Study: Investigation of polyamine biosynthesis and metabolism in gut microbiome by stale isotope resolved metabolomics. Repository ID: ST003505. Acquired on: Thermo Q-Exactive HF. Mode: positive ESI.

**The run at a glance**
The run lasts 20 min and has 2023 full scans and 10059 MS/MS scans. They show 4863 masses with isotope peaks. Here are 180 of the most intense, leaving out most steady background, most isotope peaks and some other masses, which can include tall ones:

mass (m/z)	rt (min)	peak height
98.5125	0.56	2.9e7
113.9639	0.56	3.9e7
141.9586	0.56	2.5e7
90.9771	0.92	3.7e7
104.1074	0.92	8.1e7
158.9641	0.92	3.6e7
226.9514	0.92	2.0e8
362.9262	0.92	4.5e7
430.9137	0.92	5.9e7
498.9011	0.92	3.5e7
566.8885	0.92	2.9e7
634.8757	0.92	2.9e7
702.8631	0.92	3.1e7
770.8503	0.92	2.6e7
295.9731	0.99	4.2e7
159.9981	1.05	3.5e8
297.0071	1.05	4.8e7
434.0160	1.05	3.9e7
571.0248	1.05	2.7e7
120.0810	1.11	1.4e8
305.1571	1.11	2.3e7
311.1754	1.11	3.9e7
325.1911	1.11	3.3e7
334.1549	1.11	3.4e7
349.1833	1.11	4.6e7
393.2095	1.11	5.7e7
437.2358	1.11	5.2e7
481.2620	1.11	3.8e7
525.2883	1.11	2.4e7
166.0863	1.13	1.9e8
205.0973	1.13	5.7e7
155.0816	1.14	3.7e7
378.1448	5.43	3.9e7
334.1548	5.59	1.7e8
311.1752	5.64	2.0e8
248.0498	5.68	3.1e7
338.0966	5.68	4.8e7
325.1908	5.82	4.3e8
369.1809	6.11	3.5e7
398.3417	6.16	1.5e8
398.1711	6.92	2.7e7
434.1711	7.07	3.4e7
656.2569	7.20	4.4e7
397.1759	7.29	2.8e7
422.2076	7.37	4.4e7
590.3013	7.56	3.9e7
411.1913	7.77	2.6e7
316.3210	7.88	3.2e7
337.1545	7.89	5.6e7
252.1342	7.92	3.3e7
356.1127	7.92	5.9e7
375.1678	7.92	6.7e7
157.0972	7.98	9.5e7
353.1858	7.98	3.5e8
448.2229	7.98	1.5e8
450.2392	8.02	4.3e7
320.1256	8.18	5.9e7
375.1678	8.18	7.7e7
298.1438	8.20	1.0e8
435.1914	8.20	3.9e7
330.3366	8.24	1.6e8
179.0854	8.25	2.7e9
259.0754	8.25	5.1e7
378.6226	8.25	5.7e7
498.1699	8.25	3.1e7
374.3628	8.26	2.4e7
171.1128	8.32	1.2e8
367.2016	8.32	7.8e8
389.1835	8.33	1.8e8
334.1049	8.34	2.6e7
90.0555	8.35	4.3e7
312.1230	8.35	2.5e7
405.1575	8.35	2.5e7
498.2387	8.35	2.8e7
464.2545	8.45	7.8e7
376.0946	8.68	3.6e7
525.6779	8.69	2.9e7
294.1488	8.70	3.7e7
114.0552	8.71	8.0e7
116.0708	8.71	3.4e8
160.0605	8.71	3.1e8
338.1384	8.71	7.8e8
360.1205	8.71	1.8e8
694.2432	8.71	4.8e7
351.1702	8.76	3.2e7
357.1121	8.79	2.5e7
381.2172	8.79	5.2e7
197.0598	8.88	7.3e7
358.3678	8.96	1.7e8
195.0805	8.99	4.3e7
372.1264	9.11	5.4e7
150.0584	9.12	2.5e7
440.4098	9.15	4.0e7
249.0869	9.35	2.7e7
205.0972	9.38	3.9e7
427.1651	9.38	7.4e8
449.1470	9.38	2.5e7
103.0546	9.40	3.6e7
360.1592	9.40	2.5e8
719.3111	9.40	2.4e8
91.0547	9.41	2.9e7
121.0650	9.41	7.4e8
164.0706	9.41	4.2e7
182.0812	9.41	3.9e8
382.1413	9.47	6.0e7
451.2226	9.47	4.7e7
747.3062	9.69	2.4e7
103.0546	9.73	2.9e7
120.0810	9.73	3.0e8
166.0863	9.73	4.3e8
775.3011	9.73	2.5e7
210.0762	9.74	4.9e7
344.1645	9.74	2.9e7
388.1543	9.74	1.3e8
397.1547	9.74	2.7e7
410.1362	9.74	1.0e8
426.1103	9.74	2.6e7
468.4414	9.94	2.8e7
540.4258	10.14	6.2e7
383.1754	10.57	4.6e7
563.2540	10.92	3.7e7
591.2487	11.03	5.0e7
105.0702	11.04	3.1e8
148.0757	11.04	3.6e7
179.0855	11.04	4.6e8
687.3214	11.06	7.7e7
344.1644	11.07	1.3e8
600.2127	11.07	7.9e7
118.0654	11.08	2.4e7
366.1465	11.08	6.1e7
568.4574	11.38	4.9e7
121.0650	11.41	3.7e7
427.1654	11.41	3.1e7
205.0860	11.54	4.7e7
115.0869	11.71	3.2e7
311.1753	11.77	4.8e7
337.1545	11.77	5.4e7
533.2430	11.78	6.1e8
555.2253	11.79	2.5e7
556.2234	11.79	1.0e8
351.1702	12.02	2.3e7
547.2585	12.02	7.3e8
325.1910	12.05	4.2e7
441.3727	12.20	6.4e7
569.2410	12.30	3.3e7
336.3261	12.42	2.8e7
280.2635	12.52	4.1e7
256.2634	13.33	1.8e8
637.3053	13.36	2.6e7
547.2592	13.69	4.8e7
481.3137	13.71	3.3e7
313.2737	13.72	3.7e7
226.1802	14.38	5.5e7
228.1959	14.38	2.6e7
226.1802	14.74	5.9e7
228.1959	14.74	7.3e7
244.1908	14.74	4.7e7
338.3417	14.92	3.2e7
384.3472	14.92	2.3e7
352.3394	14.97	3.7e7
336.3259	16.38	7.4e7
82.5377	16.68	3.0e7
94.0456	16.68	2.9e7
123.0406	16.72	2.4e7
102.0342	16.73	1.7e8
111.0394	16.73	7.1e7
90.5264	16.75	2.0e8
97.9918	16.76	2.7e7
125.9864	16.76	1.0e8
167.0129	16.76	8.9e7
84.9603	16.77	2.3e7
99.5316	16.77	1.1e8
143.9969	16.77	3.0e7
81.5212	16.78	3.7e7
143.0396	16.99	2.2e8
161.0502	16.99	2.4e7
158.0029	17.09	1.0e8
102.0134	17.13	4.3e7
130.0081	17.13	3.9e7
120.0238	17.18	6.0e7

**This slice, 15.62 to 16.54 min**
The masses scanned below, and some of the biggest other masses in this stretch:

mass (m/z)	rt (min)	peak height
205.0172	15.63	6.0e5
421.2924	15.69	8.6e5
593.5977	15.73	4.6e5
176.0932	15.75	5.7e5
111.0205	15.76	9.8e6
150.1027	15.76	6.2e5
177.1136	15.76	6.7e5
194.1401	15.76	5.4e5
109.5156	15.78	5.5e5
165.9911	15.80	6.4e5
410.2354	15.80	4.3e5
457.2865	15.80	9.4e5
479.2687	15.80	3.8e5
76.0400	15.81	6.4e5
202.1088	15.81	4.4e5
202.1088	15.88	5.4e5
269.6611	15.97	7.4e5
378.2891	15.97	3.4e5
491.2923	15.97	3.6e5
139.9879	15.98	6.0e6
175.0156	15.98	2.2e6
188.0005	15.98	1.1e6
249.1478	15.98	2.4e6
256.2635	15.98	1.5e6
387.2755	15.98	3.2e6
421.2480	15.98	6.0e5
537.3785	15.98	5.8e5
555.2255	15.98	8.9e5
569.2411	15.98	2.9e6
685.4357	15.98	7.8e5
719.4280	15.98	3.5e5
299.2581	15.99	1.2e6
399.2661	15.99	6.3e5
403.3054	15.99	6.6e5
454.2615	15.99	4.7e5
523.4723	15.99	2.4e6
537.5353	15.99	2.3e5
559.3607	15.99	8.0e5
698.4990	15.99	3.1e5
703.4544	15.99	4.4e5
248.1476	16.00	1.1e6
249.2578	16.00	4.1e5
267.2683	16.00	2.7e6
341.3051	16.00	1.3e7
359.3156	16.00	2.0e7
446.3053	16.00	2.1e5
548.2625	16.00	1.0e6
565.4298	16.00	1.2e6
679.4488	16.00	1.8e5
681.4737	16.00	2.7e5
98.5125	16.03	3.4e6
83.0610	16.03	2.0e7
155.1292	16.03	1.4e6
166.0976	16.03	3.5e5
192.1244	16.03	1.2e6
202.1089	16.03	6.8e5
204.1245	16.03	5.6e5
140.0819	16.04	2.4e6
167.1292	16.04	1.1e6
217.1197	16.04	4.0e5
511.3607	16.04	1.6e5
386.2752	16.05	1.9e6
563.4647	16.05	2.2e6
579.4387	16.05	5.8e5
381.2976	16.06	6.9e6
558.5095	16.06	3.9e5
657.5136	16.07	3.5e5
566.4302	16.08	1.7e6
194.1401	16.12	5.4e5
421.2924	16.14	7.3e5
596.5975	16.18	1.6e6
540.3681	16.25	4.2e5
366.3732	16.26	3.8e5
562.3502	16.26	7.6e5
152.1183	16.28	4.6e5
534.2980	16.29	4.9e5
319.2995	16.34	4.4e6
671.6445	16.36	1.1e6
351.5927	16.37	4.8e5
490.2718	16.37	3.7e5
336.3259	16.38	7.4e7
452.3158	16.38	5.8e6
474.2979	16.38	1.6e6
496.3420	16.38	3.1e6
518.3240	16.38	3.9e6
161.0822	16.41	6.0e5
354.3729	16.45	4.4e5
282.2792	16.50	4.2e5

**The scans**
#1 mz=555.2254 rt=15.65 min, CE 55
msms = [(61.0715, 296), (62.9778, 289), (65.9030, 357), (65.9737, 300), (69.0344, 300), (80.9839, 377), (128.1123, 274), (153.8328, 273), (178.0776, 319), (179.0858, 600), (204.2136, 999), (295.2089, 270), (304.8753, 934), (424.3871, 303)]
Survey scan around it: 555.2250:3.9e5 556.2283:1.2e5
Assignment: Composition C34H32N2NaO4+; not identified further. This ion alone may not settle the call. Some main peaks are unassigned, so the spectrum may be mixed.

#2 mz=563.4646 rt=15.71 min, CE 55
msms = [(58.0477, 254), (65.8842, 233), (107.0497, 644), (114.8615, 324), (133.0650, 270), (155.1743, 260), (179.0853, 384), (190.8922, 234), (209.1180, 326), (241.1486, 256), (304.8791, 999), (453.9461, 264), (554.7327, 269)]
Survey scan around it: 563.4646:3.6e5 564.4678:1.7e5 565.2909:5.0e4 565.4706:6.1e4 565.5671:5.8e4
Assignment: By mass alone: 133.0650 C9H9O+, 107.0497 C7H7O+.

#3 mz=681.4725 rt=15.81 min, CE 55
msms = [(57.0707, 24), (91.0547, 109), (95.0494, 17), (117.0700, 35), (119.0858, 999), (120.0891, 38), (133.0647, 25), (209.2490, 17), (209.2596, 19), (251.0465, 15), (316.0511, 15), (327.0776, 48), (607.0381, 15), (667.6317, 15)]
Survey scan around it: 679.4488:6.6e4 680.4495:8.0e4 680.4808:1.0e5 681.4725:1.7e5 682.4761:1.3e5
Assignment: By mass alone: 119.0858 C9H11+, 91.0547 C7H7+.

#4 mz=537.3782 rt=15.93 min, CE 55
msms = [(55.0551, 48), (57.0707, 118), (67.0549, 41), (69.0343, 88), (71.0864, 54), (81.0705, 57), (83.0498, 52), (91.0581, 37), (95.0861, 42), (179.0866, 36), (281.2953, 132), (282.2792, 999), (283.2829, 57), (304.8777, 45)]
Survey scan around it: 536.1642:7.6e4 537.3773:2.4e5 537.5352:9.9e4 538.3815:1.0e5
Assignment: By mass alone: 83.0498 C5H7O+, 81.0705 C6H9+.

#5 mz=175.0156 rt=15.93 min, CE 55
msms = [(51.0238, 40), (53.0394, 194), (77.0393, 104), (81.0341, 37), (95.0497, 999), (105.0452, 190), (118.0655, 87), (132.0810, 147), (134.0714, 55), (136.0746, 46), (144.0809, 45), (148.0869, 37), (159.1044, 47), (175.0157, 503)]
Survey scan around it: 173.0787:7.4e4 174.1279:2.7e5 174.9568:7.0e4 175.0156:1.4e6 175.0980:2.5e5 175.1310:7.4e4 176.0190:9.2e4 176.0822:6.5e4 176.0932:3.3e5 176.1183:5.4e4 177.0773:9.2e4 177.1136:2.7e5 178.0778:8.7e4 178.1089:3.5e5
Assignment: Tentatively Phenylphosphoric acid, O=P(O)(O)Oc1ccccc1 or a related isomer (C6H7O4P, [M+H]+). (p = 0.58).
Chance of each structure for C6H7O4P [M+H]+:
  Phenylphosphoric acid, O=P(O)(O)Oc1ccccc1 26%
  none of these 74%
Peak assignments:
  m/z 175.0157 C6H8O4P+ (precursor)
  m/z 95.0497 C6H7O+ loss of HPO3
  m/z 77.0393 C6H5+ loss of H3PO4
  m/z 53.0394 C4H5+ loss of C2H3O4P
  m/z 51.0238 C4H3+ loss of C2H5O4P

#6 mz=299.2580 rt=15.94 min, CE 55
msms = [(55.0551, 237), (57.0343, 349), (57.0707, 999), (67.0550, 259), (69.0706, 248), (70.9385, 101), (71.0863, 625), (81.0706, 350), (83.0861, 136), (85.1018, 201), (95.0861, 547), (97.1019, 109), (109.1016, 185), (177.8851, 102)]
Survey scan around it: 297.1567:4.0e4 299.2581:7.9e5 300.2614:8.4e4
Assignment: Tentatively the lipid MG 15:0 (C18H36O4, [M+H-H2O]+). (p = 0.51).
Peak assignments:
  m/z 109.1016 C8H13+ loss of C10H22O3
  m/z 97.1019 C7H13+
  m/z 95.0861 C7H11+
  m/z 85.1018 C6H13+
  m/z 83.0861 C6H11+
  m/z 81.0706 C6H9+
  m/z 71.0863 C5H11+
  m/z 69.0706 C5H9+
  m/z 67.0550 C5H7+
  m/z 57.0707 C4H9+
  m/z 57.0343 C3H5O+
  m/z 55.0551 C4H7+

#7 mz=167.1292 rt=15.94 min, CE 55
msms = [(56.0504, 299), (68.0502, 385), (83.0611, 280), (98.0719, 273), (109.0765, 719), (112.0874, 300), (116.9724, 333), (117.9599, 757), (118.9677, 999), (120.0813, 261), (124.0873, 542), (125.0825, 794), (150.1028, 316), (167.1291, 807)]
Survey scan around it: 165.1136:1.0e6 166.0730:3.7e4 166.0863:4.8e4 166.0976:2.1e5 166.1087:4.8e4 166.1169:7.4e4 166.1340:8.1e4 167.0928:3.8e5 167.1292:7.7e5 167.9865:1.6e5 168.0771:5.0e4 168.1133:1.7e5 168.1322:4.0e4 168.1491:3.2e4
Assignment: Ion formula probably C8H15N4+. (p = 0.81).
Peak assignments:
  m/z 167.1291 C8H15N4+ (precursor)
  m/z 150.1028 C8H12N3+ loss of NH3
  m/z 125.0825 C5H9N4+ loss of C3H6
  m/z 124.0873 C6H10N3+ loss of C2H5N
  m/z 112.0874 C5H10N3+ loss of C3H5N
  m/z 109.0765 C6H9N2+ loss of C2H6N2
  m/z 98.0719 C4H8N3+ loss of C4H7N
  m/z 83.0611 C4H7N2+ loss of C4H8N2
  m/z 68.0502 C4H6N+ loss of C4H9N3
  m/z 56.0504 C3H6N+ loss of C5H9N3

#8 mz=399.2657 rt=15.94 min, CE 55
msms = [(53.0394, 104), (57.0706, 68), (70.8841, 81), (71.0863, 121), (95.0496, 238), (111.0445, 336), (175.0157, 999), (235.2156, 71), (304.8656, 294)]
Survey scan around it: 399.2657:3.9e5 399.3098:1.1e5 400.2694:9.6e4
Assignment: Ion formula probably C22H40O4P+. (p = 0.58).
Peak assignments:
  m/z 175.0157 C6H8O4P+
  m/z 95.0496 C6H7O+
  m/z 71.0863 C5H11+
  m/z 57.0706 C4H9+
  m/z 53.0394 C4H5+

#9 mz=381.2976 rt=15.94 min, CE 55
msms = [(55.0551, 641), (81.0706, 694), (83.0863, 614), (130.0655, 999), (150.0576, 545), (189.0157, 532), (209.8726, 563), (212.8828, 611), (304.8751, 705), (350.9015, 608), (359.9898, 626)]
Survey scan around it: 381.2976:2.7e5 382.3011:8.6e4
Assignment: Composition C21H42NaO4+; not identified further. This ion alone may not settle the call. Some main peaks are unassigned, so the spectrum may be mixed.

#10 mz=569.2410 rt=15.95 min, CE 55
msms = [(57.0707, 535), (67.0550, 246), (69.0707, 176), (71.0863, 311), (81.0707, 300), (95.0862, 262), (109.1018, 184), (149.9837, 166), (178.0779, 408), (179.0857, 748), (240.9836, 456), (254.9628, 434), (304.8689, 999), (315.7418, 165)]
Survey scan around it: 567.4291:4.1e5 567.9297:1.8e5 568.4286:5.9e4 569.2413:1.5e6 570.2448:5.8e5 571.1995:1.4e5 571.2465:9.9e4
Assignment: C35H34N2NaO4+; most likely C35H34N2O4 as [M+Na]+. No structure assigned. This ion alone may not settle the call. (p = 0.81).
Peak assignments:
  m/z 179.0857 C14H11+
  m/z 178.0779 C14H10+•
  m/z 109.1018 C8H13+
  m/z 95.0862 C7H11+
  m/z 81.0707 C6H9+
  m/z 71.0863 C5H11+
  m/z 69.0707 C5H9+
  m/z 67.0550 C5H7+
  m/z 57.0707 C4H9+

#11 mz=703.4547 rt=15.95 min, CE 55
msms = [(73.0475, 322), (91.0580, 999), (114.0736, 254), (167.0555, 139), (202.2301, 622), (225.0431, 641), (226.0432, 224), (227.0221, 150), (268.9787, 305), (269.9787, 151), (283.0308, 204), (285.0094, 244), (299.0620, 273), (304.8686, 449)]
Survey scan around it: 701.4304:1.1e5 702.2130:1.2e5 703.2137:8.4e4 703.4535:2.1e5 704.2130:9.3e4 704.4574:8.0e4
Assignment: No confident match or formula.

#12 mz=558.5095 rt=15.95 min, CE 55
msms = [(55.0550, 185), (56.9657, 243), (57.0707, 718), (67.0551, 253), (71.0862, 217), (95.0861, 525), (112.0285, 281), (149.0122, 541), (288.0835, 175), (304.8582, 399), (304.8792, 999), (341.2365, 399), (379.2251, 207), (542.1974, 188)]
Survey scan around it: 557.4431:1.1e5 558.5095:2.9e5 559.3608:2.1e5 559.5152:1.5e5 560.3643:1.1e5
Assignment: Ion formula probably C33H68NO5+. This ion alone may not settle the call. Some main peaks are unassigned, so the spectrum may be mixed.

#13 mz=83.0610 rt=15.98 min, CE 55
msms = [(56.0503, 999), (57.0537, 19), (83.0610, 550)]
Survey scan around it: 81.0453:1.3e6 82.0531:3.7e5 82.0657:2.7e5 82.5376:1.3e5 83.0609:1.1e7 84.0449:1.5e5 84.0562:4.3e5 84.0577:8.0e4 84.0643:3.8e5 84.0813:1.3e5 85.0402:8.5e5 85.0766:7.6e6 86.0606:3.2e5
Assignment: C4H7N2+; most likely C4H6N2 as [M+H]+. No structure assigned. (p = 0.83).
Chance of each structure for C4H6N2 [M+H]+:
  Fomepizole, Cc1cn[nH]c1 29%
  4-methylimidazole, Cc1cnc[nH]1 8%
  1-Methylimidazole, Cn1ccnc1 8%
  2-Methylimidazole, Cc1ncc[nH]1 4%
  none of these 51%
Peak assignments:
  m/z 83.0610 C4H7N2+ (precursor)
  m/z 56.0503 C3H6N+ loss of HCN

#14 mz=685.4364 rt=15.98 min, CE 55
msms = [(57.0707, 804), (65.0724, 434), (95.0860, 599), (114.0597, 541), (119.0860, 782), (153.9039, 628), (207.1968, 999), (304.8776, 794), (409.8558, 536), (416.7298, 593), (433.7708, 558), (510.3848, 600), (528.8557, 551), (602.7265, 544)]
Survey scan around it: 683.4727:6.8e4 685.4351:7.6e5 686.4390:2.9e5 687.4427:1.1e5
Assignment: Composition C42H63NaO4P+; not identified further. This ion alone may not settle the call. Some main peaks are unassigned, so the spectrum may be mixed.

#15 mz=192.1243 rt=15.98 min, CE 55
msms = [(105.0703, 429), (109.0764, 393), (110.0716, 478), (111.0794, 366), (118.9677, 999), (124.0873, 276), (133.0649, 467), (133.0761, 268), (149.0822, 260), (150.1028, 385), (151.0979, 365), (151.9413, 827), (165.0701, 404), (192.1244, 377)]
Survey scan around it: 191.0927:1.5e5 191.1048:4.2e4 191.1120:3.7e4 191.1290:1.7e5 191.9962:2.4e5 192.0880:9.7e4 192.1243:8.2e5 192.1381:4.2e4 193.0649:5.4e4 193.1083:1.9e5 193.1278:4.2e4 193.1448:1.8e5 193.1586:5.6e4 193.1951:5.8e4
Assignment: Composition C9H14N5+; not identified further. This scan alone may not settle the call. (p = 0.97).
Peak assignments:
  m/z 192.1244 C9H14N5+ (precursor)
  m/z 151.0979 C7H11N4+ loss of C2H3N
  m/z 150.1028 C8H12N3+ loss of CH2N2
  m/z 149.0822 C7H9N4+ loss of C2H5N
  m/z 133.0761 C8H9N2+ loss of CH5N3
  m/z 133.0649 C7H7N3+•
  m/z 124.0873 C6H10N3+ loss of C3H4N2
  m/z 110.0716 C5H8N3+ loss of C4H6N2
  m/z 109.0764 C6H9N2+ loss of C3H5N3

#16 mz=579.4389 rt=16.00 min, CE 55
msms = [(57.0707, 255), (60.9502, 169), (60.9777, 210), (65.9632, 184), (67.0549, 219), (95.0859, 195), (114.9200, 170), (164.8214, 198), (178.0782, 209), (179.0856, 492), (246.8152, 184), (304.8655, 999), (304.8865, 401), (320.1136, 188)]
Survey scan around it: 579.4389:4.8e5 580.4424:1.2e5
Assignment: Elutes with scan 12, and together they fit one molecule, C33H64O5, as [M+NH4]+ there and [M+K]+ here. Without that clue: By mass alone: 95.0859 C7H11+, 67.0549 C5H7+.

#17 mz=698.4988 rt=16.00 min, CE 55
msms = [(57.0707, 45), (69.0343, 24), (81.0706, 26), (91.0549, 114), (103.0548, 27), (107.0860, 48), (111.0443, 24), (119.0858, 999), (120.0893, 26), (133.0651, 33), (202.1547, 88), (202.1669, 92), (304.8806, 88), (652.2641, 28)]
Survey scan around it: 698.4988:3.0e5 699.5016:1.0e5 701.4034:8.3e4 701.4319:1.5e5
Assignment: By mass alone: 119.0858 C9H11+, 91.0549 C7H7+.

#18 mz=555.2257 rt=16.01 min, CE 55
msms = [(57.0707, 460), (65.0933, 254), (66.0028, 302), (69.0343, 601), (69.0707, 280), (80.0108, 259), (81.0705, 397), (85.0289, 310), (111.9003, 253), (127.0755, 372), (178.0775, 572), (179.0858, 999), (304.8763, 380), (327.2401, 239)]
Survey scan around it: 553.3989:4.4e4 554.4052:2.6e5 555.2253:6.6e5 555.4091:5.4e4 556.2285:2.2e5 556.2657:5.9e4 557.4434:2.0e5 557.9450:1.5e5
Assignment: C34H32N2NaO4+; most likely C34H32N2O4 as [M+Na]+. No structure assigned. This ion alone may not settle the call. (p = 0.87).
Peak assignments:
  m/z 179.0858 C14H11+
  m/z 178.0775 C14H10+•
  m/z 127.0755 C7H11O2+
  m/z 85.0289 C4H5O2+
  m/z 81.0705 C6H9+
  m/z 80.0108 C2H3NNaO+
  m/z 69.0707 C5H9+
  m/z 69.0343 C4H5O+
  m/z 57.0707 C4H9+

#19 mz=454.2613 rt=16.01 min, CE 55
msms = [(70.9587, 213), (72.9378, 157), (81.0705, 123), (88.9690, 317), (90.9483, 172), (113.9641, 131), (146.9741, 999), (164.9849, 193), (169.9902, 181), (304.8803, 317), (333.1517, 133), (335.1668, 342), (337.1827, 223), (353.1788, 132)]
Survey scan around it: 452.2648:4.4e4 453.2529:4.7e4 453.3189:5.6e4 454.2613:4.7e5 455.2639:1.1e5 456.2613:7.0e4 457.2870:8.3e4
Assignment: By mass alone: 81.0705 C6H9+.

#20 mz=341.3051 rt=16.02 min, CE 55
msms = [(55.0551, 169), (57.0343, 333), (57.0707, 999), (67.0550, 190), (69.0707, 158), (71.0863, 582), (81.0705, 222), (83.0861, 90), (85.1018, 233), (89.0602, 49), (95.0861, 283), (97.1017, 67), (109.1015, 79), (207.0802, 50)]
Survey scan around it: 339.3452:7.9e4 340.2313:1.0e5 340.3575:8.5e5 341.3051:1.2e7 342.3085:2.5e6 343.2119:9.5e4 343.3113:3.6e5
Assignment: Probably MG 18:0, C21H42O4, as [M+H-H2O]+. (p = 0.81).
Peak assignments:
  m/z 109.1015 C8H13+
  m/z 97.1017 C7H13+
  m/z 95.0861 C7H11+
  m/z 85.1018 C6H13+
  m/z 83.0861 C6H11+
  m/z 81.0705 C6H9+
  m/z 71.0863 C5H11+
  m/z 69.0707 C5H9+
  m/z 67.0550 C5H7+
  m/z 57.0707 C4H9+
  m/z 57.0343 C3H5O+
  m/z 55.0551 C4H7+

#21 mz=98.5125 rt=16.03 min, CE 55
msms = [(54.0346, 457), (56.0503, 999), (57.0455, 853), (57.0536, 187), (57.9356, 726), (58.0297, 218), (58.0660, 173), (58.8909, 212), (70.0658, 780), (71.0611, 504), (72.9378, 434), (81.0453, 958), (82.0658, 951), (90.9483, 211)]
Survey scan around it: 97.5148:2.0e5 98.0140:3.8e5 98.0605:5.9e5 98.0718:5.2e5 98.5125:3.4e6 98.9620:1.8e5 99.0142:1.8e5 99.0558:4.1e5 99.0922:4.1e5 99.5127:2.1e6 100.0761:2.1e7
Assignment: Unknown.

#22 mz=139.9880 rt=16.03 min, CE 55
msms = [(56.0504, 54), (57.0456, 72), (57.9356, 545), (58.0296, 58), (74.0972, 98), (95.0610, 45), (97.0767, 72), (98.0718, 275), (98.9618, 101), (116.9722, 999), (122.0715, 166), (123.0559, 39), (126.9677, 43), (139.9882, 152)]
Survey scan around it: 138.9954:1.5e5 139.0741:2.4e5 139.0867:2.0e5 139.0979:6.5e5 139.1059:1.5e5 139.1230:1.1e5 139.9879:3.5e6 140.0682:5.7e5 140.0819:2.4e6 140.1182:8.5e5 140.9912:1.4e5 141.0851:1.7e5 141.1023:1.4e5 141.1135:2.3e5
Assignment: Probably not a sample metabolite as such: nickel adduct ion, NiC4H6N2+. (p = 0.60) The spectrum may be mixed.

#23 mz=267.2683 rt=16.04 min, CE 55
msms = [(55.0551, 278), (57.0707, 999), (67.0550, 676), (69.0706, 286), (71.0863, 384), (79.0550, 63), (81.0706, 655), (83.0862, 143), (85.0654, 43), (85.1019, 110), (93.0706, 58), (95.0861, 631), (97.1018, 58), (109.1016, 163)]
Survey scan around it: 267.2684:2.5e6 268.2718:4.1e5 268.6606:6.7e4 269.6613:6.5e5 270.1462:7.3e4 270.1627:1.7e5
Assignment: Composition C18H35O+; not identified further. (p = 1.00). Likely class: Fatty Acyls.
Peak assignments:
  m/z 109.1016 C8H13+ loss of C10H22O
  m/z 97.1018 C7H13+ loss of C11H22O
  m/z 95.0861 C7H11+ loss of C11H24O
  m/z 93.0706 C7H9+
  m/z 85.1019 C6H13+ loss of C12H22O
  m/z 85.0654 C5H9O+ loss of C13H26
  m/z 83.0862 C6H11+ loss of C12H24O
  m/z 81.0706 C6H9+ loss of C12H26O
  m/z 79.0550 C6H7+
  m/z 71.0863 C5H11+ loss of C13H24O
  m/z 69.0706 C5H9+ loss of C13H26O
  m/z 67.0550 C5H7+
  m/z 57.0707 C4H9+
  m/z 55.0551 C4H7+

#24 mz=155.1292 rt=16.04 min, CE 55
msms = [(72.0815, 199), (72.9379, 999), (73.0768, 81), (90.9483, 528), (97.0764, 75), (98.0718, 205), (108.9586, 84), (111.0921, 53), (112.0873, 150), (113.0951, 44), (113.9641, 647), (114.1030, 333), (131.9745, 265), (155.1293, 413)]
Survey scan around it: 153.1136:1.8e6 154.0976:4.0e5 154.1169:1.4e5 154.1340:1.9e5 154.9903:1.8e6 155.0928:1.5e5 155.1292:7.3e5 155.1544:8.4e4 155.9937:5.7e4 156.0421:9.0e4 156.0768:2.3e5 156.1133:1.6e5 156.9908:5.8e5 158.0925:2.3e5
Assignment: Composition C7H15N4+; not identified further. This scan alone may not settle the call. Some main peaks are unassigned, so the spectrum may be mixed. The spectrum may be mixed.

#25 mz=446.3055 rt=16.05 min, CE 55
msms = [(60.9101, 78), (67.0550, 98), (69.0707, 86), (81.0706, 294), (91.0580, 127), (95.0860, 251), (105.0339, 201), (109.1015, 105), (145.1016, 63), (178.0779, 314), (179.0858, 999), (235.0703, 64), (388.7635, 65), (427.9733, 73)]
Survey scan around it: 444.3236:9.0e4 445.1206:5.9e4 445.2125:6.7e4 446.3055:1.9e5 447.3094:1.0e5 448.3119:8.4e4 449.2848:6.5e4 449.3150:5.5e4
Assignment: Ion formula probably C30H40NO2+. (p = 0.79).
Chance of each structure for C30H39NO2 [M+H]+:
  C=CCC1C(C)CCCC(CC)CCCN1C(=O)OCC1c2ccccc2-c2ccccc21 13%
  none of these 87%
Peak assignments:
  m/z 179.0858 C14H11+
  m/z 178.0779 C14H10+•
  m/z 145.1016 C11H13+
  m/z 109.1015 C8H13+
  m/z 105.0339 C7H5O+
  m/z 95.0860 C7H11+
  m/z 81.0706 C6H9+
  m/z 69.0707 C5H9+
  m/z 67.0550 C5H7+

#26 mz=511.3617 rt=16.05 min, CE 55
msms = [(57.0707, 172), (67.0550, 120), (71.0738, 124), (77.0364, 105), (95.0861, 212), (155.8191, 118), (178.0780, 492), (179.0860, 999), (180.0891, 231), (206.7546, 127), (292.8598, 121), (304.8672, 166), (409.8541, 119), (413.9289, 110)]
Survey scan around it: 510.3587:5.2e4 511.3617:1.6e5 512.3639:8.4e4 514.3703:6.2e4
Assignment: C32H48NO4+; most likely C32H47NO4 as [M+H]+. No structure assigned. What was isolated is the M+1 isotope of that ion. (p = 0.72)

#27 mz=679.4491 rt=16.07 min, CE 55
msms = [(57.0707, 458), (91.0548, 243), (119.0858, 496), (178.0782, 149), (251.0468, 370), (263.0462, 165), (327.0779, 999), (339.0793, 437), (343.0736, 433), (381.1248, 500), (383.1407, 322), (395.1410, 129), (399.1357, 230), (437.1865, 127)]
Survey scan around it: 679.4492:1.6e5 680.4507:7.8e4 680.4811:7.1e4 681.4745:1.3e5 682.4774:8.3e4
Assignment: By mass alone: 119.0858 C9H11+, 91.0548 C7H7+. Commonly read as 91.0548 (benzyl or tropylium), though other structures fit.

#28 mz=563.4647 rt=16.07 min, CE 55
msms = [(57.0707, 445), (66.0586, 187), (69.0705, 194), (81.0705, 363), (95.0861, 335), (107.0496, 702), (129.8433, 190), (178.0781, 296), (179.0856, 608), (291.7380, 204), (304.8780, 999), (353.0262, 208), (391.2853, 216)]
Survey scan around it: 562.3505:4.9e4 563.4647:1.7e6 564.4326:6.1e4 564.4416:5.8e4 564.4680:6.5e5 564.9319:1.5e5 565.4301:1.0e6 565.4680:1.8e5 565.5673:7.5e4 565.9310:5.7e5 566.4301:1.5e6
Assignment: Comes out with scan 12, and the two masses fit one molecule, C33H64O5, as [M+NH4]+ there and [M+Na]+ here. Without that clue: By mass alone: 107.0496 C7H7O+, 95.0861 C7H11+, 81.0705 C6H9+, 69.0705 C5H9+.

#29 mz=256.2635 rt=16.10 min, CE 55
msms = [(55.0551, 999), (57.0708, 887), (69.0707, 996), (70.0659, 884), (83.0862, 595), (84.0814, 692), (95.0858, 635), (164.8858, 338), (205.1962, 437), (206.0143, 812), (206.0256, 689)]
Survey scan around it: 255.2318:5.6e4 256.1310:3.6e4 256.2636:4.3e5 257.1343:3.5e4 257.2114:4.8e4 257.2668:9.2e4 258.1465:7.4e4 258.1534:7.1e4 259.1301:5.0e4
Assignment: C16H34NO+; most likely C16H33NO as [M+H]+. No structure assigned. (p = 0.82).
Peak assignments:
  m/z 95.0858 C7H11+
  m/z 84.0814 C5H10N+ loss of C11H24O
  m/z 83.0862 C6H11+ loss of C10H23NO
  m/z 70.0659 C4H8N+ loss of C12H26O
  m/z 69.0707 C5H9+ loss of C11H25NO
  m/z 57.0708 C4H9+ loss of C12H25NO
  m/z 55.0551 C4H7+

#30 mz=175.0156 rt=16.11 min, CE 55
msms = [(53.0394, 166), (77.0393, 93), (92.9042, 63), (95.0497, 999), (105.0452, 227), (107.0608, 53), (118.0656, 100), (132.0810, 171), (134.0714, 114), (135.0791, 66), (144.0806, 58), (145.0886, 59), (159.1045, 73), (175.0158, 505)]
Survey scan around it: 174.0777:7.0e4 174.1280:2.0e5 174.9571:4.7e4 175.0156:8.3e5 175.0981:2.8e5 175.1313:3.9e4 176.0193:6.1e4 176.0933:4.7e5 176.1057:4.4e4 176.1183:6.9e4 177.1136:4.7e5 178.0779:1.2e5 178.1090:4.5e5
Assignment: Tentatively Phenylphosphoric acid, O=P(O)(O)Oc1ccccc1 or a related isomer (C6H7O4P, [M+H]+). (p = 0.58).
Chance of each structure for C6H7O4P [M+H]+:
  Phenylphosphoric acid, O=P(O)(O)Oc1ccccc1 26%
  none of these 74%
Peak assignments:
  m/z 175.0158 C6H8O4P+ (precursor)
  m/z 95.0497 C6H7O+ loss of HPO3
  m/z 77.0393 C6H5+ loss of H3PO4
  m/z 53.0394 C4H5+ loss of C2H3O4P

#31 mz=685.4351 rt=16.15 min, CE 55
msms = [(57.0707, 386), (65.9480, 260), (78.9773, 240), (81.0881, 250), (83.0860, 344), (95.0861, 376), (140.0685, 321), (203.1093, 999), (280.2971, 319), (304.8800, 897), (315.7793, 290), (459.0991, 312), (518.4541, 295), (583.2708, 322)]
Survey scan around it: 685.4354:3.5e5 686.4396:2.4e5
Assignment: Composition C42H63NaO4P+; not identified further. This ion alone may not settle the call. Some main peaks are unassigned, so the spectrum may be mixed.

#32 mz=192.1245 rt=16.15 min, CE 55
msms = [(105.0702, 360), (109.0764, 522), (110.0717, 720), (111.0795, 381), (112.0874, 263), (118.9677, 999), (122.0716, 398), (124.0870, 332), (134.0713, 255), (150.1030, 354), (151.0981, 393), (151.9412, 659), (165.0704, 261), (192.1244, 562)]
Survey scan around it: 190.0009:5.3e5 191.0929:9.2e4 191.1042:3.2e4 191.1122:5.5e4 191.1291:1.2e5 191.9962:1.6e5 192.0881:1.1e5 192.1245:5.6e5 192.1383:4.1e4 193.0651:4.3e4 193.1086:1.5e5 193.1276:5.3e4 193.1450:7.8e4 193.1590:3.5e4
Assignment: Composition C9H14N5+; not identified further. (p = 0.99).
Peak assignments:
  m/z 192.1244 C9H14N5+ (precursor)
  m/z 151.0981 C7H11N4+ loss of C2H3N
  m/z 150.1030 C8H12N3+ loss of CH2N2
  m/z 134.0713 C7H8N3+ loss of C2H6N2
  m/z 124.0870 C6H10N3+ loss of C3H4N2
  m/z 122.0716 C6H8N3+ loss of C3H6N2
  m/z 112.0874 C5H10N3+ loss of C4H4N2
  m/z 110.0717 C5H8N3+ loss of C4H6N2
  m/z 109.0764 C6H9N2+ loss of C3H5N3

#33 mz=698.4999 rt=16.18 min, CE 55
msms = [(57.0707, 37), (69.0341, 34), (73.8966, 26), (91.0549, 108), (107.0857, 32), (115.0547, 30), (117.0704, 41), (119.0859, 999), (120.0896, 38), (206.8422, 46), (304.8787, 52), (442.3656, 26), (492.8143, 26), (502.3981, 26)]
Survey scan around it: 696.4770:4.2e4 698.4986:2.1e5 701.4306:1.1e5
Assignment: Ranked ion formulas (unconfirmed): C42H68NO7+, score 0.54. If right, neutral C42H67NO7, [M+H]+. If C42H68NO7+: fragments: 119.0859 C9H11+, 117.0704 C9H9+, 91.0549 C7H7+.

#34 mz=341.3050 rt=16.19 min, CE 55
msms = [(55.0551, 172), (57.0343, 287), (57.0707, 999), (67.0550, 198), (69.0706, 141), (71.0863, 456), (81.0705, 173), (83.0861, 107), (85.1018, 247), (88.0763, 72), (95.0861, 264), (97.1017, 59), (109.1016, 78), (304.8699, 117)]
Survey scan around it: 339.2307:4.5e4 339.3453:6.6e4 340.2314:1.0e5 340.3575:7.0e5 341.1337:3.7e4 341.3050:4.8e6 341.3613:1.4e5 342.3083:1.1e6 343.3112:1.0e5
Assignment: Probably MG 18:0, C21H42O4, as [M+H-H2O]+. (p = 0.80).
Peak assignments:
  m/z 109.1016 C8H13+
  m/z 97.1017 C7H13+
  m/z 95.0861 C7H11+
  m/z 85.1018 C6H13+
  m/z 83.0861 C6H11+
  m/z 81.0705 C6H9+
  m/z 71.0863 C5H11+
  m/z 69.0706 C5H9+
  m/z 67.0550 C5H7+
  m/z 57.0707 C4H9+
  m/z 57.0343 C3H5O+
  m/z 55.0551 C4H7+

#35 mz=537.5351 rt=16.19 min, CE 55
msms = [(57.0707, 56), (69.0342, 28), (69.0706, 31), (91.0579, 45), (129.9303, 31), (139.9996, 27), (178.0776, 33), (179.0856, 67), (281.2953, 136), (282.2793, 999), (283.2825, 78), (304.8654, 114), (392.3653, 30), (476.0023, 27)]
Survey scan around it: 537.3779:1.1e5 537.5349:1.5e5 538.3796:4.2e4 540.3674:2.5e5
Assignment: Ion formula probably C34H69N2O2+. (p = 0.60).
Chance of each structure for C34H68N2O2 [M+H]+:
  N-[2-(hexadecanoylamino)ethyl]hexadecanamide, CCCCCCCCCCCCCCCC(=O)NCCNC(=O)CCCCCCCCCCCCCCC 44%
  none of these 56%
Peak assignments:
  m/z 282.2793 C18H36NO+
  m/z 281.2953 C18H37N2+
  m/z 57.0707 C4H9+

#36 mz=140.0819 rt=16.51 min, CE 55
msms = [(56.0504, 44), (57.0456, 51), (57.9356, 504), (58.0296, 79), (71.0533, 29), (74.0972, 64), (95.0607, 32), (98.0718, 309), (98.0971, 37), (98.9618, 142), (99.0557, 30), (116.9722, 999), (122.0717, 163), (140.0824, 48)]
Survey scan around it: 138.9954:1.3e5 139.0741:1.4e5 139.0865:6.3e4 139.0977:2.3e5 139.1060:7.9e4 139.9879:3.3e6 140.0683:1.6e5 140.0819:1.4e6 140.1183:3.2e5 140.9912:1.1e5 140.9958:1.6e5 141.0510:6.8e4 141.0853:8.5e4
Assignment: C6H10N3O+; most likely C6H9N3O as [M+H]+. No structure assigned. Some main peaks are unassigned, so the spectrum may be mixed. The spectrum may be mixed.

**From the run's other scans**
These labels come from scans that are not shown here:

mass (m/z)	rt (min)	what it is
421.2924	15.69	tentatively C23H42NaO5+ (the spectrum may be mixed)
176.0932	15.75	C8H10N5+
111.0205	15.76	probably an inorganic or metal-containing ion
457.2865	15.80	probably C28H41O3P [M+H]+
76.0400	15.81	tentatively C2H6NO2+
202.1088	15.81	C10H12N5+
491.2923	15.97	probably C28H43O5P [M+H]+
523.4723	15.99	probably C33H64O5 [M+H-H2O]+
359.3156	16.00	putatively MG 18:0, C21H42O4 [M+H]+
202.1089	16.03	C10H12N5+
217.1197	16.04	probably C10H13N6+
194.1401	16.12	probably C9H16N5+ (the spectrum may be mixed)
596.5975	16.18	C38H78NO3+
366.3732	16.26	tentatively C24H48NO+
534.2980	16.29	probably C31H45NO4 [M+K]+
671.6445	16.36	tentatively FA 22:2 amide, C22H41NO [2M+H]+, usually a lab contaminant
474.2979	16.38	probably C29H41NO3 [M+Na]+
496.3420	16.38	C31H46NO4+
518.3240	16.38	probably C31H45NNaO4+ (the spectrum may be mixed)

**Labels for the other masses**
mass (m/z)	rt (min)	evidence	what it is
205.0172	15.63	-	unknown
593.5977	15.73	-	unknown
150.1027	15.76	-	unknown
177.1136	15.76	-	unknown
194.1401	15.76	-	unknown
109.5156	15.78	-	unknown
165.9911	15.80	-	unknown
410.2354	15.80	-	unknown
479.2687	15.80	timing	probably [M+Na]+ of the molecule that gives 457.2865 (C28H41O3P)
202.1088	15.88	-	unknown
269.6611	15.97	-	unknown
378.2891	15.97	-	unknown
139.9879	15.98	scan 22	probably a nickel adduct ion
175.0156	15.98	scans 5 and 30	tentatively Phenylphosphoric acid or an isomer, C6H7O4P [M+H]+
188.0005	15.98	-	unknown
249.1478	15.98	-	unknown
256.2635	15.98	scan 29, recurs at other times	probably C16H33NO [M+H]+ (perhaps background, or a peak's tail)
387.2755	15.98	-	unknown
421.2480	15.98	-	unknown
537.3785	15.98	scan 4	unknown
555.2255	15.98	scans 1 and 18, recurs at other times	probably C34H32N2O4 [M+Na]+ (perhaps background, or a peak's tail)
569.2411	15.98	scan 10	probably C35H34N2O4 [M+Na]+
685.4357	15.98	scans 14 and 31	probably C42H63NaO4P+ (the spectrum may be mixed)
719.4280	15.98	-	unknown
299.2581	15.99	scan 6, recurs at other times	tentatively MG 15:0, C18H36O4 [M+H-H2O]+ (perhaps background, or a peak's tail)
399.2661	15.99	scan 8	tentatively C22H40O4P+
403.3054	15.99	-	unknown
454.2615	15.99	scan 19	unknown
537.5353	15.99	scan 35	tentatively C34H69N2O2+
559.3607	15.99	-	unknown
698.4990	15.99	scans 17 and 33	unknown
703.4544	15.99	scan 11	unknown
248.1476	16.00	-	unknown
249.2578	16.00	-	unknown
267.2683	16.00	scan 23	C18H35O+
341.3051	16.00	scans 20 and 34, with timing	probably [M+H-H2O]+ of the molecule that gives 359.3156 (putatively MG 18:0)
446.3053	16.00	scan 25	tentatively C30H40NO2+
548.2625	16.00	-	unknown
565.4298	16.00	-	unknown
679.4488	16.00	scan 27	unknown
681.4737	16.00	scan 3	unknown
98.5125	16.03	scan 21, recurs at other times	unknown (perhaps background, or a peak's tail)
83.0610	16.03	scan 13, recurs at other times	probably C4H6N2 [M+H]+ (perhaps background, or a peak's tail)
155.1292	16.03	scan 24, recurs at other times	probably C7H15N4+ (the spectrum may be mixed) (perhaps background, or a peak's tail)
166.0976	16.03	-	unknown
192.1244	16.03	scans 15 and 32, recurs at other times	probably C9H14N5+ (perhaps background, or a peak's tail)
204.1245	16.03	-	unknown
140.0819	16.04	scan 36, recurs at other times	probably C6H9N3O [M+H]+ (the spectrum may be mixed) (perhaps background, or a peak's tail)
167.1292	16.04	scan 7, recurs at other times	tentatively C8H15N4+ (perhaps background, or a peak's tail)
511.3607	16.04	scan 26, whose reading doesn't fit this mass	unknown
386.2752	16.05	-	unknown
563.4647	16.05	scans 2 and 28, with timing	probably [M+Na]+ of the molecule that gives 558.5095 (tentatively C33H64O5)
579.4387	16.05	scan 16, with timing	probably [M+K]+ of the molecule that gives 558.5095 (tentatively C33H64O5)
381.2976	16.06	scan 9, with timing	probably [M+Na]+ of the molecule that gives 359.3156 (putatively MG 18:0)
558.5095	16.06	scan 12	tentatively C33H68NO5+ (the spectrum may be mixed), which with 563.4647 and 579.4387 fits [M+NH4]+ of C33H64O5
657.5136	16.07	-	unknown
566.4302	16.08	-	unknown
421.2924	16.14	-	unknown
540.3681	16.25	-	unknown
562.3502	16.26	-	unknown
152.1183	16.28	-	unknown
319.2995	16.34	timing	probably [M+H-NH3]+ of the molecule that gives 671.6445 (tentatively FA 22:2 amide), usually a lab contaminant
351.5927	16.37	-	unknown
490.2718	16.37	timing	probably [M+K]+ of the molecule that gives 474.2979 (C29H41NO3)
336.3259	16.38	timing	probably [M+H]+ of the molecule that gives 671.6445 (tentatively FA 22:2 amide), usually a lab contaminant
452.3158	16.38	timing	probably [M+H]+ of the molecule that gives 474.2979 (C29H41NO3)
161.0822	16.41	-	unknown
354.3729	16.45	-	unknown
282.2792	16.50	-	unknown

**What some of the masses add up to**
- At 15.80 min, 2 masses probably come from one molecule, C28H41O3P: 457.2865 [M+H]+ and 479.2687 [M+Na]+.
- At 16.00 min, 3 masses probably come from one molecule, putatively MG 18:0 (C21H42O4): 359.3156 [M+H]+, 381.2976 [M+Na]+ and 341.3051 [M+H-H2O]+.
- At 16.06 min, 3 masses probably come from one molecule, C33H64O5: 558.5095 [M+NH4]+, 563.4647 [M+Na]+ and 579.4387 [M+K]+.
- At 16.36 min, 3 masses probably come from one molecule, tentatively FA 22:2 amide (C22H41NO), usually a lab contaminant: 671.6445 [2M+H]+, 336.3259 [M+H]+ and 319.2995 [M+H-NH3]+.
- At 16.38 min, 3 masses probably come from one molecule, C29H41NO3: 474.2979 [M+Na]+, 452.3158 [M+H]+ and 490.2718 [M+K]+.